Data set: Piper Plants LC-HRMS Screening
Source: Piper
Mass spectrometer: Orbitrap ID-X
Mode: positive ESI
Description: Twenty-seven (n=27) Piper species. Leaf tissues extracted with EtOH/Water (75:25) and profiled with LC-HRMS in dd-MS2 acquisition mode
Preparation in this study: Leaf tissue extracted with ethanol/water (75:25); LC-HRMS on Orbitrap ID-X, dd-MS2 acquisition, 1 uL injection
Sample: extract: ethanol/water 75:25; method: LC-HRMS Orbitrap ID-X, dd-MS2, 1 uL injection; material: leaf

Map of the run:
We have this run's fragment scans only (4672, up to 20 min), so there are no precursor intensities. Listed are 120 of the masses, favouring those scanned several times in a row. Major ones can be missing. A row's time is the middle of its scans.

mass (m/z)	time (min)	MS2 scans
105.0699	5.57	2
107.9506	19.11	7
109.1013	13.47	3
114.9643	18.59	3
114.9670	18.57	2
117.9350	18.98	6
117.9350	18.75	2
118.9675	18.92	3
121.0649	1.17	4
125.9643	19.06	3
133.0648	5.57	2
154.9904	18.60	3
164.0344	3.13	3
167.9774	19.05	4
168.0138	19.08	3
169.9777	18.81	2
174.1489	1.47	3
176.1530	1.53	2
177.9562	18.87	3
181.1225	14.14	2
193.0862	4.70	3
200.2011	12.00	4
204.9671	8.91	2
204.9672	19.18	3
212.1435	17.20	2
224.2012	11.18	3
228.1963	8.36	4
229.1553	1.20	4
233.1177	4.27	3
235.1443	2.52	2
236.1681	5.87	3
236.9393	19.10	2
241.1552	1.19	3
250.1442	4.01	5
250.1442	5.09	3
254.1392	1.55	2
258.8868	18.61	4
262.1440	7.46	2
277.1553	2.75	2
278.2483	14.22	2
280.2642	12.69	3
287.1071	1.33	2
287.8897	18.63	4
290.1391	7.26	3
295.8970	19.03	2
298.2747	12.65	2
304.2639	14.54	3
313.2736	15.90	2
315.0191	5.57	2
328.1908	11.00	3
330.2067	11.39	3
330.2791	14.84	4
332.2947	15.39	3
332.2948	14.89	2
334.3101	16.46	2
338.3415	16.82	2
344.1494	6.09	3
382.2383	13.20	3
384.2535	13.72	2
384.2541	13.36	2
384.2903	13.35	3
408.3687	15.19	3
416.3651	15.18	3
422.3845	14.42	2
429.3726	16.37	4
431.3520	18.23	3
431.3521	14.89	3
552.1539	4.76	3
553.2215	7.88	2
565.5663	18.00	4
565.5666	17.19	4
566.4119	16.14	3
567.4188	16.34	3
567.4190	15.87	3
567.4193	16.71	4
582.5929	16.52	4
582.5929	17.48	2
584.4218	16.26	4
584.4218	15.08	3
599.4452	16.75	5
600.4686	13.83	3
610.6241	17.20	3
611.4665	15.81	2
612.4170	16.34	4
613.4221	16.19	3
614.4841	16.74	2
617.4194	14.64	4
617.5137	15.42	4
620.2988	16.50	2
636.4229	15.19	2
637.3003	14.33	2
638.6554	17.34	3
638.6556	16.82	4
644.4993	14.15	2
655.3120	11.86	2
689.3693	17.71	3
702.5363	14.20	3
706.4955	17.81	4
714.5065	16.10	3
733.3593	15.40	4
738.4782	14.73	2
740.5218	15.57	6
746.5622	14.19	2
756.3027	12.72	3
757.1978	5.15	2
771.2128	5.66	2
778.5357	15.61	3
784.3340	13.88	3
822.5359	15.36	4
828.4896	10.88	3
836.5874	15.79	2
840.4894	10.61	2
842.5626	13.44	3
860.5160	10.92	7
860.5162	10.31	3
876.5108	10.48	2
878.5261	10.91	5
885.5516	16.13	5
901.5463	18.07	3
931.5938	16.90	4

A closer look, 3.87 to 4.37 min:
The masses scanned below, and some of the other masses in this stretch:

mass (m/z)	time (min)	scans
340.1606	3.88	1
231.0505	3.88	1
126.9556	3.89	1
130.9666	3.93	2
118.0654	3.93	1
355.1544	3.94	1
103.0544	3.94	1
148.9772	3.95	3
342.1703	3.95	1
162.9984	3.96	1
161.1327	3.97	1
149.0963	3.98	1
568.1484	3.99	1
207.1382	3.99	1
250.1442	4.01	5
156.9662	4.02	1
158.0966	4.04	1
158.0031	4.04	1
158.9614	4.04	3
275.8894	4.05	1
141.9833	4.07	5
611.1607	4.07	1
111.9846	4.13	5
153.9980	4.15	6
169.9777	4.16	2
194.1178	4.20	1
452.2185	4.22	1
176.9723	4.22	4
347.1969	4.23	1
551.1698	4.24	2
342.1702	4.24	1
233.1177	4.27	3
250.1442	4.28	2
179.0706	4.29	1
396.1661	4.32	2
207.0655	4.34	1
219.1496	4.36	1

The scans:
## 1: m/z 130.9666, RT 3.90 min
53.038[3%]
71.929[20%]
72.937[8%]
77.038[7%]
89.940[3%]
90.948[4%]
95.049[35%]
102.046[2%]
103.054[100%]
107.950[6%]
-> Likely inorganic or metal-containing ion. A better scan would help confirm this. Confidence 0.78.

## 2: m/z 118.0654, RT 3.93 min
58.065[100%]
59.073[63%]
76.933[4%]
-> Composition C8H8N+; not identified further.

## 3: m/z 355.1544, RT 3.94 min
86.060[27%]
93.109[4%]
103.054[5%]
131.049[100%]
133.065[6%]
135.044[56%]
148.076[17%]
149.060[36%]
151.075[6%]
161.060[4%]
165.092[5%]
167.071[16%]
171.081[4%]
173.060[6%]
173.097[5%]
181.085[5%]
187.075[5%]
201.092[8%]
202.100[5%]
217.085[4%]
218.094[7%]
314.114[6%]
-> Ion C21H23O5+, likely [M+H]+ of C21H22O5; structure open. Confidence 0.84.
Peak assignments: 103.054 C8H7+; 131.049 C9H7O+; 133.065 C9H9O+; 135.044 C8H7O2+; 149.060 C9H9O2+; 151.075 C9H11O2+; 167.071 C9H11O3+ (loss of C12H12O2); 171.081 C12H11O+ (loss of C9H12O4); 173.060 C11H9O2+ (loss of C10H14O3); 173.097 C12H13O+ (loss of C9H10O4); 181.085 C10H13O3+ (loss of C11H10O2); 187.075 C12H11O2+ (loss of C9H12O3); 201.092 C13H13O2+ (loss of C8H10O3)

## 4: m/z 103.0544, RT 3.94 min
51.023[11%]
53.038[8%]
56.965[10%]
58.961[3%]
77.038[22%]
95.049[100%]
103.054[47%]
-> Composition C8H7+; not identified further. Much of the strong signal is not assigned to this ion.

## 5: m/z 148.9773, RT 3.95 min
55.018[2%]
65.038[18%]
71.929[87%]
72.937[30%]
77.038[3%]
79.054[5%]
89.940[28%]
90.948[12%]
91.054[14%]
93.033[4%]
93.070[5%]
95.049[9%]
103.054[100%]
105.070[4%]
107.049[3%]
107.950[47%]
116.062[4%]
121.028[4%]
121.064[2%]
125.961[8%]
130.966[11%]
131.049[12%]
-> Likely inorganic or metal-containing ion. Confidence 0.80.

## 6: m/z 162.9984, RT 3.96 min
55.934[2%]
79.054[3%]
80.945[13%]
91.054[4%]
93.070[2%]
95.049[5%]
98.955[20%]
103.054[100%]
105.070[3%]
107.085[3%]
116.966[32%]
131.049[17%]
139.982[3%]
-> Likely inorganic or metal-containing ion. A better scan would help confirm this. Confidence 0.78.

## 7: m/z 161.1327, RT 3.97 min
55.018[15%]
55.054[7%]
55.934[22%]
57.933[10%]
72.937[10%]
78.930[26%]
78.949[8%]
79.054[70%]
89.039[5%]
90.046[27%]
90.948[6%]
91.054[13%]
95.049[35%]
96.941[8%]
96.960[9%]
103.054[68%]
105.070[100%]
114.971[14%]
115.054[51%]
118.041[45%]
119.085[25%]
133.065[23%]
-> Composition C12H17+; not identified further. Confidence 0.98.
Peak assignments: 55.054 C4H7+ (loss of C8H10); 79.054 C6H7+ (loss of C6H10); 89.039 C7H5+ (loss of C5H12); 90.046 C7H6+•; 91.054 C7H7+ (loss of C5H10); 103.054 C8H7+ (loss of C4H10); 105.070 C8H9+ (loss of C4H8); 119.085 C9H11+ (loss of C3H6)

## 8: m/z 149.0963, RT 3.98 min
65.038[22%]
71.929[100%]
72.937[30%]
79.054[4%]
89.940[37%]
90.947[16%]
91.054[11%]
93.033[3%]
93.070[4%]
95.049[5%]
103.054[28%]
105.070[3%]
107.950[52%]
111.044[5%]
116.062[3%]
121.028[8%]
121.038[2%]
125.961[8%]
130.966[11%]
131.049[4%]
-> Composition C10H13O+; not identified further. Much of the strong signal is not assigned to this ion.

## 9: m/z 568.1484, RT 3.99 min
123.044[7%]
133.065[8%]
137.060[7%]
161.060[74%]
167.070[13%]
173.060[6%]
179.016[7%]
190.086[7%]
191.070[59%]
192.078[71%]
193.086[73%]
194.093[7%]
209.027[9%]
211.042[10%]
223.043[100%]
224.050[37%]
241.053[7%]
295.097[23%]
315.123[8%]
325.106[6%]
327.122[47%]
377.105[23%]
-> Formula candidates: C25H30NO12S+ 0.83. If C25H30NO12S+: peaks explained: 377.105 C19H21O6S+, 327.122 C19H19O5+, 325.106 C19H17O5+, 315.123 C18H19O5+, 295.097 C18H15O4+, 241.053 C11H13O4S+, 223.043 C11H11O3S+, 211.042 C10H11O3S+, 209.027 C10H9O3S+, 193.086 C11H13O3+, 191.070 C11H11O3+, 190.086 C11H12NO2+, 179.016 C9H7O2S+, 173.060 C11H9O2+, 167.070 C9H11O3+, 161.060 C10H9O2+, 137.060 C8H9O2+, 133.065 C9H9O+, 123.044 C7H7O2+.

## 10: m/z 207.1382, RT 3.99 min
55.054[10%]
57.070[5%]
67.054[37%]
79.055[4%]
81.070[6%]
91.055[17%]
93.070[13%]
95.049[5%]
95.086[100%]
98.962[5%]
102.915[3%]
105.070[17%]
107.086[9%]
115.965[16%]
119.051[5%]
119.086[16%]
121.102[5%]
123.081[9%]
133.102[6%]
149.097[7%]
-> Composition C13H19O2+; not identified further. Confidence 1.00.
Peak assignments: 55.054 C4H7+ (loss of C9H12O2); 57.070 C4H9+ (loss of C9H10O2); 67.054 C5H7+ (loss of C8H12O2); 79.055 C6H7+ (loss of C7H12O2); 81.070 C6H9+ (loss of C7H10O2); 91.055 C7H7+ (loss of C6H12O2); 93.070 C7H9+ (loss of C6H10O2); 95.049 C6H7O+ (loss of C7H12O); 95.086 C7H11+ (loss of C6H8O2); 105.070 C8H9+ (loss of C5H10O2); 107.086 C8H11+ (loss of C5H8O2); 119.086 C9H11+ (loss of C4H8O2); 123.081 C8H11O+ (loss of C5H8O)

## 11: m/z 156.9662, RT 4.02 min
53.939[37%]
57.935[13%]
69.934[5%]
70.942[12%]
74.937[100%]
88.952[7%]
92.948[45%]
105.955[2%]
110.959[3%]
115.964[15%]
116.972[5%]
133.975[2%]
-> Likely inorganic or metal-containing ion. Confidence 0.80.

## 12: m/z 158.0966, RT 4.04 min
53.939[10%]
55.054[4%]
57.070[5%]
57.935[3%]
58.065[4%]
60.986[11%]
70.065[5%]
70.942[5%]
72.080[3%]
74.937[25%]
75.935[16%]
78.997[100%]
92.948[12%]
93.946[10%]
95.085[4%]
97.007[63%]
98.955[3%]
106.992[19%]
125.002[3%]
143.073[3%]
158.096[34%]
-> Best ion formula, uncertain: C11H12N+. The call may need more than this one scan. Much of the strong signal is not assigned to this ion.

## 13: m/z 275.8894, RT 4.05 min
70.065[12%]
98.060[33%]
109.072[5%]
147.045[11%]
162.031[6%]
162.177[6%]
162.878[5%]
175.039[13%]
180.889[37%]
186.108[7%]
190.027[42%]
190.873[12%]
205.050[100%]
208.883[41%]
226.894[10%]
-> Low-mass fragments fit 70.065 C4H8N+.

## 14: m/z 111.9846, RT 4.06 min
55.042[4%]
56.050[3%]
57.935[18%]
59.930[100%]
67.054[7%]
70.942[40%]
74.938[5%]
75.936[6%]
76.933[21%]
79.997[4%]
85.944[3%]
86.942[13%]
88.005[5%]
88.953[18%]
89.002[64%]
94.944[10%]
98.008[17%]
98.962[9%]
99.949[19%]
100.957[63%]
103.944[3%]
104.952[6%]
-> Likely inorganic or metal-containing ion. Confidence 0.80.

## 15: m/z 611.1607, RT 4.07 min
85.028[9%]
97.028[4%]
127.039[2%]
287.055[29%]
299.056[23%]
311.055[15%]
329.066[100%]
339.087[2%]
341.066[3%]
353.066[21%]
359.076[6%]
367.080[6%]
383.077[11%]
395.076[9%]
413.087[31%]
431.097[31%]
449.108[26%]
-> Composition C27H31O16+; not identified further. Confidence 1.00.
Peak assignments: 85.028 C4H5O2+; 97.028 C5H5O2+; 287.055 C15H11O6+; 299.056 C16H11O6+; 311.055 C17H11O6+; 329.066 C17H13O7+; 353.066 C19H13O7+; 359.076 C18H15O8+; 367.080 C20H15O7+; 383.077 C20H15O8+; 413.087 C21H17O9+ (loss of C6H14O7); 431.097 C21H19O10+ (loss of C6H12O6); 449.108 C21H21O11+ (loss of C6H10O5)

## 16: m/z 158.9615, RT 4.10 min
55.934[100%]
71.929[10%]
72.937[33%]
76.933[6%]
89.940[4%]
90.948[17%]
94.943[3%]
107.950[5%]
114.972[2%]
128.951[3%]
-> Likely salt cluster ion. Confidence 0.80.

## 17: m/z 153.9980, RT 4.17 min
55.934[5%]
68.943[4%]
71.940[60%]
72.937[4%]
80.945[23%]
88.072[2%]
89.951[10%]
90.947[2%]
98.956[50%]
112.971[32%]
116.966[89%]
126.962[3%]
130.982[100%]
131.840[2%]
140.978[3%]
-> Likely inorganic or metal-containing ion. Confidence 0.80.

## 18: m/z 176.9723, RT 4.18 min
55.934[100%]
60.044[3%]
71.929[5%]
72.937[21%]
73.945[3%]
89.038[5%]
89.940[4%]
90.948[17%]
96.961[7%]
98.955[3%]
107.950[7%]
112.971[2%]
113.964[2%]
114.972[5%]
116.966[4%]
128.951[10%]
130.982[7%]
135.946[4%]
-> Likely inorganic or metal-containing ion. Confidence 0.80.

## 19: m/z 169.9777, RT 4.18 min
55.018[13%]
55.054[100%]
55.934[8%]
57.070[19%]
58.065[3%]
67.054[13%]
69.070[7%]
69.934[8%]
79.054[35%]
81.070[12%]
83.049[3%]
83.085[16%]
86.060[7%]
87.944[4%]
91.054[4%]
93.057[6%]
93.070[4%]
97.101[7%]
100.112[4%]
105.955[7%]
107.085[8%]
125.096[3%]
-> No annotation.

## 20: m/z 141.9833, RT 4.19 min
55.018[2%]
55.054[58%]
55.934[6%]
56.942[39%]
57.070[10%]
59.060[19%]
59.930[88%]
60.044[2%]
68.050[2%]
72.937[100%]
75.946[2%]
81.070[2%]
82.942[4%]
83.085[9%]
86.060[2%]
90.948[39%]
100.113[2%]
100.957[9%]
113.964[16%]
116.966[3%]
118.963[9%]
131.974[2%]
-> Likely inorganic or metal-containing ion. Confidence 0.80.

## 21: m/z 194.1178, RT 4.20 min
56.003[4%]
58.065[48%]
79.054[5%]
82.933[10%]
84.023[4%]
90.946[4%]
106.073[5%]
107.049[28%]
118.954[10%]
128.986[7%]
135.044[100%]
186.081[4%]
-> Tentatively (4-carboxyphenyl)methyl-trimethylazanium, C[N+](C)(C)Cc1ccc(C(=O)O)cc1 or a related isomer (C11H16NO2, [M]+). Confidence 0.52.
Peak assignments: 58.065 C3H8N+ (loss of C8H8O2); 79.054 C6H7+ (loss of C5H9NO2); 107.049 C7H7O+ (loss of C4H9NO); 135.044 C8H7O2+ (loss of C3H9N)
Ranked candidates for C11H16NO2 [M]+: 34% (4-carboxyphenyl)methyl-trimethylazanium, C[N+](C)(C)Cc1ccc(C(=O)O)cc1; 6% (3-carboxyphenyl)methyl-trimethylazanium, C[N+](C)(C)Cc1cccc(C(=O)O)c1; 60% something else

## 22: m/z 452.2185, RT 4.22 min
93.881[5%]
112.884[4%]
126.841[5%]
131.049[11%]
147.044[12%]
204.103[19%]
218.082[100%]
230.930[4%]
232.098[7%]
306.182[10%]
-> Composition C25H30N3O5+; not identified further. Confidence 0.93.
Peak assignments: 131.049 C9H7O+; 147.044 C9H7O2+; 218.082 C12H12NO3+
Ranked candidates for C25H29N3O5 [M+H]+: 16% O=C(C=Cc1ccc(O)cc1)NCCCCNCCCNC(=O)C=CC1=CC(=O)C(=O)C=C1 (in silico); 84% something else

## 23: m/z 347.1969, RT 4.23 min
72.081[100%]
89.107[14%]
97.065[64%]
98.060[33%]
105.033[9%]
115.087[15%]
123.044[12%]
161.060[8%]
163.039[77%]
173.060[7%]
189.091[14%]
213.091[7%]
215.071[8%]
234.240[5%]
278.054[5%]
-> Ion C19H27N2O4+, likely [M+H]+ of C19H26N2O4; structure open. Confidence 0.88.
Peak assignments: 72.081 C4H10N+; 89.107 C4H13N2+; 97.065 C6H9O+; 98.060 C5H8NO+; 105.033 C7H5O+; 115.087 C5H11N2O+; 123.044 C7H7O2+; 161.060 C10H9O2+ (loss of C9H18N2O2); 163.039 C9H7O3+ (loss of C10H20N2O); 173.060 C11H9O2+ (loss of C8H18N2O2); 189.091 C12H13O2+ (loss of C7H14N2O2); 213.091 C14H13O2+ (loss of C5H14N2O2)

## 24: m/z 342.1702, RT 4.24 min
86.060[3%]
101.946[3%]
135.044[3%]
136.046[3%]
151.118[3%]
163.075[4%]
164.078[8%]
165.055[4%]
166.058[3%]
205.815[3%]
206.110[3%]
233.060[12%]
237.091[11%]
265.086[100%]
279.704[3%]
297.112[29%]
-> Ion C20H24NO4+, likely [M]+ of C20H24NO4; structure open. Confidence 0.91. Class: Aporphines.
Peak assignments: 163.075 C10H11O2+ (loss of C10H13NO2); 237.091 C16H13O2+ (loss of C4H11NO2); 265.086 C17H13O3+; 297.112 C18H17O4+ (loss of C2H7N)
Ranked candidates: 19% Magnoflorine, COc1cc2c3c(c1[O-])-c1c(ccc(OC)c1O)CC3[N+](C)(C)CC2 as [M+H]+; 4% COc1cc2c(cc1O)CC1c3c(cc(O)c(OC)c3-2)CC[N+]1(C)C as [M]+; 4% CCN1CCc2cc(OC)c(O)c3c2C1Cc1cc(O)c(OC)cc1-3 as [M+H]+; 3% CCN1CCc2cc(O)c(OC)c3c2C1Cc1cc(O)c(OC)cc1-3 as [M+H]+; 3% COc1cc2c(cc1O)-c1c(O)c(OC)cc3c1C(C2)[N+](C)(C)CC3 as [M]+ (in silico); 67% something else

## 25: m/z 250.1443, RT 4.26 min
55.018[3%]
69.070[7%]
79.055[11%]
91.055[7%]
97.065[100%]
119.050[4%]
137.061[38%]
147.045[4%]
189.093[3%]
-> Composition C14H20NO3+; not identified further. Confidence 1.00.
Peak assignments: 69.070 C5H9+ (loss of C9H11NO3); 79.055 C6H7+ (loss of C8H13NO3); 91.055 C7H7+ (loss of C7H13NO3); 97.065 C6H9O+ (loss of C8H11NO2)

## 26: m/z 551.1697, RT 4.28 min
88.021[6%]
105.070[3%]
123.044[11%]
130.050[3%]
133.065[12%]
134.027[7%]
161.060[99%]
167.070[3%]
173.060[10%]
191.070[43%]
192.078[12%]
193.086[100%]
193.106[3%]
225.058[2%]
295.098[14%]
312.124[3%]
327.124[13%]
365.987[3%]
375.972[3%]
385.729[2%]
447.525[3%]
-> Low-mass fragments fit 123.044 C7H7O2+. Formula candidates: C25H31N2O10S+ 0.27.

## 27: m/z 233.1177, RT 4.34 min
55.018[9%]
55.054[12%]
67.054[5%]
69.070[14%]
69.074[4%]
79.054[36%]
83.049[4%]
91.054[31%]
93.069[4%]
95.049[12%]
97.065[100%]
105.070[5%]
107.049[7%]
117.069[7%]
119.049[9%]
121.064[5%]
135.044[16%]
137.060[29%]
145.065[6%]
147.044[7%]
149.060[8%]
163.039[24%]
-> Composition C14H17O3+; not identified further. Confidence 1.00.
Peak assignments: 55.018 C3H3O+ (loss of C11H14O2); 55.054 C4H7+ (loss of C10H10O3); 67.054 C5H7+ (loss of C9H10O3); 69.070 C5H9+ (loss of C9H8O3); 79.054 C6H7+ (loss of C8H10O3); 83.049 C5H7O+ (loss of C9H10O2); 91.054 C7H7+ (loss of C7H10O3); 93.069 C7H9+ (loss of C7H8O3); 95.049 C6H7O+ (loss of C8H10O2); 97.065 C6H9O+ (loss of C8H8O2); 105.070 C8H9+ (loss of C6H8O3); 107.049 C7H7O+ (loss of C7H10O2); 117.069 C9H9+ (loss of C5H8O3); 119.049 C8H7O+ (loss of C6H10O2); 121.064 C8H9O+ (loss of C6H8O2); 135.044 C8H7O2+ (loss of C6H10O); 137.060 C8H9O2+ (loss of C6H8O); 145.065 C10H9O+ (loss of C4H8O2); 147.044 C9H7O2+ (loss of C5H10O); 149.060 C9H9O2+ (loss of C5H8O); 163.039 C9H7O3+ (loss of C5H10)

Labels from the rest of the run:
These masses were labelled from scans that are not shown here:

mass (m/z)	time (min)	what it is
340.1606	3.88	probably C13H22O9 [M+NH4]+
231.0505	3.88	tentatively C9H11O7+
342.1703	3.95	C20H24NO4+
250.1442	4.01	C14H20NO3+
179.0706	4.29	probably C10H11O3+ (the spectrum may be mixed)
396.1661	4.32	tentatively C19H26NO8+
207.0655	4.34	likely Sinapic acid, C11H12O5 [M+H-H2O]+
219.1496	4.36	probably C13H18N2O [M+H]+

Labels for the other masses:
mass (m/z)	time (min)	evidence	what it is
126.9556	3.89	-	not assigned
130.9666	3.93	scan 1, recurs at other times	probably an inorganic or metal-containing ion (perhaps background, or a peak's tail)
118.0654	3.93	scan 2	probably C8H8N+
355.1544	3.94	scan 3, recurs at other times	probably C21H22O5 [M+H]+ (perhaps background, or a peak's tail)
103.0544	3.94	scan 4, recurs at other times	probably C8H7+ (the spectrum may be mixed) (perhaps background, or a peak's tail)
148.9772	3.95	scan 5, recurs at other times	probably an inorganic or metal-containing ion (perhaps background, or a peak's tail)
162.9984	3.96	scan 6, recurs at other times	probably an inorganic or metal-containing ion (perhaps background, or a peak's tail)
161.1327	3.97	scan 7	C12H17+
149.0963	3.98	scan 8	probably C10H13O+ (the spectrum may be mixed)
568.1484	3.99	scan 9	not assigned
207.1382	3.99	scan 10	C13H19O2+
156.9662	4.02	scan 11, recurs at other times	probably an inorganic or metal-containing ion (perhaps background, or a peak's tail)
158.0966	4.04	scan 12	tentatively C11H12N+ (the spectrum may be mixed)
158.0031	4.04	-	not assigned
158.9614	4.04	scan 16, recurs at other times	probably a salt cluster ion (perhaps background, or a peak's tail)
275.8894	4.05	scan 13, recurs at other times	not assigned (perhaps background, or a peak's tail)
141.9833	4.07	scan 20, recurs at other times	probably an inorganic or metal-containing ion (perhaps background, or a peak's tail)
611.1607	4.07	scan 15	C27H31O16+
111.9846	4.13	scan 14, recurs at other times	probably an inorganic or metal-containing ion (perhaps background, or a peak's tail)
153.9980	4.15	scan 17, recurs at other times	probably an inorganic or metal-containing ion (perhaps background, or a peak's tail)
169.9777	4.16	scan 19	not assigned
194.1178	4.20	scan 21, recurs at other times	tentatively (4-carboxyphenyl)methyl-trimethylazanium or an isomer, C11H16NO2 [M]+, usually a lab contaminant (perhaps background, or a peak's tail)
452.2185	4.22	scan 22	C25H30N3O5+
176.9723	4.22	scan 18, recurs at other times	probably an inorganic or metal-containing ion (perhaps background, or a peak's tail)
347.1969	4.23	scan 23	probably C19H26N2O4 [M+H]+
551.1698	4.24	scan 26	not assigned
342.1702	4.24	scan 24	probably C20H24NO4 [M]+
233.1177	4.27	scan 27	C14H17O3+
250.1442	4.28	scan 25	C14H20NO3+